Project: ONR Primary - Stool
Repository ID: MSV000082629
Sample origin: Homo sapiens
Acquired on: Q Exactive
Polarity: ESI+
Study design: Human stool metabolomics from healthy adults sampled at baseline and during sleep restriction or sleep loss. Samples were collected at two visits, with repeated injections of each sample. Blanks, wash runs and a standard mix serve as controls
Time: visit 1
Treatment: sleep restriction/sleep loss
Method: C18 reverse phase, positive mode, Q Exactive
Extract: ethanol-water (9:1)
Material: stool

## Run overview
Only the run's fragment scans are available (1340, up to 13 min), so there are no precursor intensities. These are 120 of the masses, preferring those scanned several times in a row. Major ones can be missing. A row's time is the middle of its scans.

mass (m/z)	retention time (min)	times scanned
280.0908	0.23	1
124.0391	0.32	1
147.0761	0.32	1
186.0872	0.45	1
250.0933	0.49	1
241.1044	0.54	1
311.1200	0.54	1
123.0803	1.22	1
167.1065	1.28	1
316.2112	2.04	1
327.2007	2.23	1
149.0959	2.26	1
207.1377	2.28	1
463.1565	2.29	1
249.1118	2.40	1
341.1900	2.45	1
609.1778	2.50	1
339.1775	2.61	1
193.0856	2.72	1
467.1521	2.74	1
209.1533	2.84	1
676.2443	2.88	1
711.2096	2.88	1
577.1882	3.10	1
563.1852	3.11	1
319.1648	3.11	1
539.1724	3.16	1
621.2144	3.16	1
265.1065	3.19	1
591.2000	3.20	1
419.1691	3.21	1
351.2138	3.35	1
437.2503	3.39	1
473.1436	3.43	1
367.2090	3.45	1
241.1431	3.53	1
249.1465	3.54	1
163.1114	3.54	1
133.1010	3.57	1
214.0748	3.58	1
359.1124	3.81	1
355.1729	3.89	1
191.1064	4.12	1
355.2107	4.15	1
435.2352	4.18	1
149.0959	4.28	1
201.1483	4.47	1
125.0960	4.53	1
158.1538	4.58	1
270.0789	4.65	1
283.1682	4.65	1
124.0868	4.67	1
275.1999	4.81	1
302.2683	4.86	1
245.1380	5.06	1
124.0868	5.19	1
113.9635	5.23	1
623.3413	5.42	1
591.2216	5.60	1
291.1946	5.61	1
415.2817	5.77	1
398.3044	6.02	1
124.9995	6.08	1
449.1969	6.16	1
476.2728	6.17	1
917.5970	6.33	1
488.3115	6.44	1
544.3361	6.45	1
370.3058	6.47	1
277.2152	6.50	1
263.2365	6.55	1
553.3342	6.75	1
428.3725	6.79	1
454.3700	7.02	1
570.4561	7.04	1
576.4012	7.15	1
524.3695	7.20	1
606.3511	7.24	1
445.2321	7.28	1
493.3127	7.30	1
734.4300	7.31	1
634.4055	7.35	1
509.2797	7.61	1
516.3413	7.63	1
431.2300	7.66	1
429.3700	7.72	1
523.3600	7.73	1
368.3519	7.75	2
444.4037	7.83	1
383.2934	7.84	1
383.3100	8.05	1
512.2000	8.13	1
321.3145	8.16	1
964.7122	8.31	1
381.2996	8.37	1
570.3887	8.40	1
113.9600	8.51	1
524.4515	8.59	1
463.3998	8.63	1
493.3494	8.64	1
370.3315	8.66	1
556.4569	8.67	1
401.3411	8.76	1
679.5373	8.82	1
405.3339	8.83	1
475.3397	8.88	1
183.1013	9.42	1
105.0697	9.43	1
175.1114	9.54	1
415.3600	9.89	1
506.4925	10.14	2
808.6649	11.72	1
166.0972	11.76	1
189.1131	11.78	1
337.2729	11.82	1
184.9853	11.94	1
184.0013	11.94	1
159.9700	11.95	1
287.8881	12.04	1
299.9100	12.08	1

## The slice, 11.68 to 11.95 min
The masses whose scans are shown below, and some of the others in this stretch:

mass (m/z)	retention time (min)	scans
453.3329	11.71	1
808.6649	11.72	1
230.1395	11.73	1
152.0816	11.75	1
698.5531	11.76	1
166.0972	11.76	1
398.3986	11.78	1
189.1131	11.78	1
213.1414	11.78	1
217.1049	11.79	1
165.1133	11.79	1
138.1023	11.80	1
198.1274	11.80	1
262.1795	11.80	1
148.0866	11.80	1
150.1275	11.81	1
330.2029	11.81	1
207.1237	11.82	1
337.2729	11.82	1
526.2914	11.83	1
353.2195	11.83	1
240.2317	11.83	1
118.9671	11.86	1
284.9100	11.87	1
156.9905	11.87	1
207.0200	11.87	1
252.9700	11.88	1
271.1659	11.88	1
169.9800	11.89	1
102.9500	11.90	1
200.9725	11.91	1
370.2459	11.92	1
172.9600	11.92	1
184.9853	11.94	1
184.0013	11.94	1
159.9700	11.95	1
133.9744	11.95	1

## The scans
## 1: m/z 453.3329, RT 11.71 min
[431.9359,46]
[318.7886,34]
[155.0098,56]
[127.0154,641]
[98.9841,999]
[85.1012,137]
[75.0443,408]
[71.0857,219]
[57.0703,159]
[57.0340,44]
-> Likely formula C23H49O6P ([M+H]+, ion C23H50O6P+). Estimated probability 0.95. Class: Glycerophospholipids.
Chance of each structure for C23H49O6P [M+H]+: 0.14 CCCCCCCCCCCCCCCCCCOCC(O)COP(=O)(O)OCC (in silico) | 0.04 2,3-dihydroxypropyl icosyl hydrogen phosphate, CCCCCCCCCCCCCCCCCCCCOP(=O)(O)OCC(O)CO | 0.82 other
Peak assignments: 57.0340: C3H5O+ | 57.0703: C4H9+ | 71.0857: C5H11+ | 75.0443: C3H7O2+ | 85.1012: C6H13+ | 98.9841: H4O4P+ | 127.0154: C2H8O4P+ | 155.0098: C3H8O5P+

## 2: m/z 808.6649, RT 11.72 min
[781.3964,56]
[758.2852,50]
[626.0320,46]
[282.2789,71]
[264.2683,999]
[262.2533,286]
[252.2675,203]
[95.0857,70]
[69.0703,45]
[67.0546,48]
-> hexosylceramide; HexCer 18:1;O2/24:2; C48H89NO8; [M+H]+. Double-bond positions are not determined.
Peak assignments: 67.0546: C5H7+ | 69.0703: C5H9+ | 95.0857: C7H11+ | 252.2675: C17H34N+ | 262.2533: C18H32N+ | 264.2683: C18H34N+ | 282.2789: C18H36NO+

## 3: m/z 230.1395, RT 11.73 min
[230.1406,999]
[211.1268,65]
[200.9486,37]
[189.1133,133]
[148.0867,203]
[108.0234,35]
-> The ion is C12H16N5+. Estimated probability 0.90.
Peak assignments: 148.0867: C8H10N3+ | 189.1133: C10H13N4+ | 230.1406: precursor

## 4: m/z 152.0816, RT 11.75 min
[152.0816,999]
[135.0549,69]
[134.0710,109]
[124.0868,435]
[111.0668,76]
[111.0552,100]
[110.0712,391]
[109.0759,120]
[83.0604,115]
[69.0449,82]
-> The ion is C7H10N3O+. Estimated probability 1.00.
Peak assignments: 69.0449: C3H5N2+ | 83.0604: C4H7N2+ | 109.0759: C6H9N2+ | 110.0712: C5H8N3+ | 111.0552: C5H7N2O+ | 124.0868: C6H10N3+ | 134.0710: C7H8N3+ | 135.0549: C7H7N2O+ | 152.0816: precursor

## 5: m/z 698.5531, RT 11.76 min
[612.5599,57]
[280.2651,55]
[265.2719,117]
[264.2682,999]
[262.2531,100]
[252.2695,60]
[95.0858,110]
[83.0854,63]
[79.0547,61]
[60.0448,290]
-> Lipid: HexCer 18:1;O2/16:1 (C40H75NO8, [M+H]+).
Peak assignments: 60.0448: C2H6NO+ | 79.0547: C6H7+ | 83.0854: C6H11+ | 95.0858: C7H11+ | 252.2695: C17H34N+ | 262.2531: C18H32N+ | 264.2682: C18H34N+

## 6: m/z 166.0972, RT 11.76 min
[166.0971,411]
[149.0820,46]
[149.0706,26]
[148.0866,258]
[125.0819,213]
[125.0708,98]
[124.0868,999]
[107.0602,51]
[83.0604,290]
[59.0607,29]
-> The ion is C8H12N3O+. Estimated probability 0.99.
Peak assignments: 83.0604: C4H7N2+ | 107.0602: C6H7N2+ | 124.0868: C6H10N3+ | 125.0708: C6H9N2O+ | 148.0866: C8H10N3+ | 166.0971: precursor

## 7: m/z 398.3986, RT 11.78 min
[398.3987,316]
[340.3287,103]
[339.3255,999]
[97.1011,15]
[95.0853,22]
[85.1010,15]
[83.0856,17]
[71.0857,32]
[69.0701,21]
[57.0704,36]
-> Likely formula C25H52NO2 ([M]+, ion C25H52NO2+). Estimated probability 0.81.
Chance of each structure for C25H52NO2 [M]+: 0.19 2-icosanoyloxyethyl(trimethyl)azanium, CCCCCCCCCCCCCCCCCCCC(=O)OCC[N+](C)(C)C (in silico) | 0.81 other
Peak assignments: 339.3255: C22H43O2+ | 398.3987: precursor

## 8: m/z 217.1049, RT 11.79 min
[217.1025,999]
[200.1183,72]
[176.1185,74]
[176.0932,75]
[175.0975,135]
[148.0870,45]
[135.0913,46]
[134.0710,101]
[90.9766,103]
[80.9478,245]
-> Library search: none. Formula: undetermined. Fragments with one fitting formula: 148.0870 C8H10N3+, 135.0913 C8H11N2+, 134.0710 C7H8N3+.

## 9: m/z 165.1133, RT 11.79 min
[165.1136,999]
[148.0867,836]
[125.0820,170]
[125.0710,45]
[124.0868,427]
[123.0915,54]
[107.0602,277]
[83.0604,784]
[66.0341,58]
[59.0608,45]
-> The ion is C8H13N4+. Estimated probability 1.00.
Peak assignments: 59.0608: C2H7N2+ | 66.0341: C4H4N+ | 83.0604: C4H7N2+ | 107.0602: C6H7N2+ | 123.0915: C7H11N2+ | 124.0868: C6H10N3+ | 125.0820: C5H9N4+ | 148.0867: C8H10N3+ | 165.1136: precursor

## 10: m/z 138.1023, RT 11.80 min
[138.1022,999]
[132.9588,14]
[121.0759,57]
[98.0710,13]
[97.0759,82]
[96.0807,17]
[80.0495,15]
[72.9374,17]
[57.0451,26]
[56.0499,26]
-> The ion is C7H12N3+. Estimated probability 1.00.
Peak assignments: 56.0499: C3H6N+ | 57.0451: C2H5N2+ | 80.0495: C5H6N+ | 96.0807: C6H10N+ | 97.0759: C5H9N2+ | 98.0710: C4H8N3+ | 121.0759: C7H9N2+ | 138.1022: precursor

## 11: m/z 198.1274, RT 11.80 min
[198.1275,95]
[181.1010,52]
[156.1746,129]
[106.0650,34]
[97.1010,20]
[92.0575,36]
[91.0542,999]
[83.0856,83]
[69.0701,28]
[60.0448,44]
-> The ion is C14H16N+. Estimated probability 1.00. Class: Benzene and substituted derivatives.
Peak assignments: 83.0856: C6H11+ | 91.0542: C7H7+ | 181.1010: C14H13+ | 198.1275: precursor

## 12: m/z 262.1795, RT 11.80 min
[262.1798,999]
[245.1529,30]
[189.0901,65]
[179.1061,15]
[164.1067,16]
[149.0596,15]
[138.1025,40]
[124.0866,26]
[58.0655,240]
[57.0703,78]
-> The ion is C16H24NO2+. Estimated probability 1.00.
Peak assignments: 57.0703: C4H9+ | 58.0655: C3H8N+ | 149.0596: C9H9O2+ | 164.1067: C10H14NO+ | 179.1061: C11H15O2+ | 189.0901: C12H13O2+ | 245.1529: C16H21O2+ | 262.1798: precursor

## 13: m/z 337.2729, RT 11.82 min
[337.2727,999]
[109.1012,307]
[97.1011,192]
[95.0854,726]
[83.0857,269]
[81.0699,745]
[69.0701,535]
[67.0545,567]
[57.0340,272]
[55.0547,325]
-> The ion is C21H37O3+. Possibly formed in the source. Estimated probability 1.00.
Peak assignments: 55.0547: C4H7+ | 57.0340: C3H5O+ | 67.0545: C5H7+ | 69.0701: C5H9+ | 81.0699: C6H9+ | 83.0857: C6H11+ | 95.0854: C7H11+ | 97.1011: C7H13+ | 109.1012: C8H13+ | 337.2727: precursor

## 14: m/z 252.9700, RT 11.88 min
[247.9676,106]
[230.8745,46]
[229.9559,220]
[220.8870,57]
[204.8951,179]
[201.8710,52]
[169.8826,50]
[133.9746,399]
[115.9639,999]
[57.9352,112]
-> Reads as inorganic or metal-containing ion. Estimated probability 0.80.

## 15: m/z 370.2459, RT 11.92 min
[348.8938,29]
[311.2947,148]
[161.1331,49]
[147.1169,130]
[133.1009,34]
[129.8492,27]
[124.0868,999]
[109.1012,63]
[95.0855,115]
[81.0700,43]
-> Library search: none. Formula: undetermined. Fragments with one fitting formula: 147.1169 C11H15+, 124.0868 C6H10N3+, 109.1012 C8H13+, 95.0855 C7H11+.

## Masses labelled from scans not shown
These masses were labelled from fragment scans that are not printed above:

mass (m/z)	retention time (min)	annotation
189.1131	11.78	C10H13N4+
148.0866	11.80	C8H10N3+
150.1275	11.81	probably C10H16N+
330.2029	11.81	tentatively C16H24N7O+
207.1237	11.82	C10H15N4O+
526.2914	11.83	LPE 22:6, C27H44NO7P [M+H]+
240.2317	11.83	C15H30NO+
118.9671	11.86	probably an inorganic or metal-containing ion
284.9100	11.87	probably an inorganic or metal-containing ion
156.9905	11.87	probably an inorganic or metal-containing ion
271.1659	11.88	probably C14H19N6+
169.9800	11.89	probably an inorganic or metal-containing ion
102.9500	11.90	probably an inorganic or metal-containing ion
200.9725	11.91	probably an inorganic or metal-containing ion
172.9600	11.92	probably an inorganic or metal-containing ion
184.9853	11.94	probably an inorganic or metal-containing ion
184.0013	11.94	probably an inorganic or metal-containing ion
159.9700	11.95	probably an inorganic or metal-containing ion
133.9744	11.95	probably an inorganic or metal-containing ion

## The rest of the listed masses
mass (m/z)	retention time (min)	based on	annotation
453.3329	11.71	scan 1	probably C23H49O6P [M+H]+
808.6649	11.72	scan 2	HexCer 18:1;O2/24:2, C48H89NO8 [M+H]+
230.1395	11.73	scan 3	C12H16N5+
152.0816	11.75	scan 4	C7H10N3O+
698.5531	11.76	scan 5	HexCer 18:1;O2/16:1, C40H75NO8 [M+H]+
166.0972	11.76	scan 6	C8H12N3O+
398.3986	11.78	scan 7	probably C25H52NO2 [M]+
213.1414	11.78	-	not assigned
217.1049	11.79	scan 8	not assigned
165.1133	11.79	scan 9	C8H13N4+
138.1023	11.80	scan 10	C7H12N3+
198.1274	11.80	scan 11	C14H16N+
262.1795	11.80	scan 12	C16H24NO2+
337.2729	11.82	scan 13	C21H37O3+
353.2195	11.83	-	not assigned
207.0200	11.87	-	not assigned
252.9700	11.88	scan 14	probably an inorganic or metal-containing ion
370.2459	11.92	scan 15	not assigned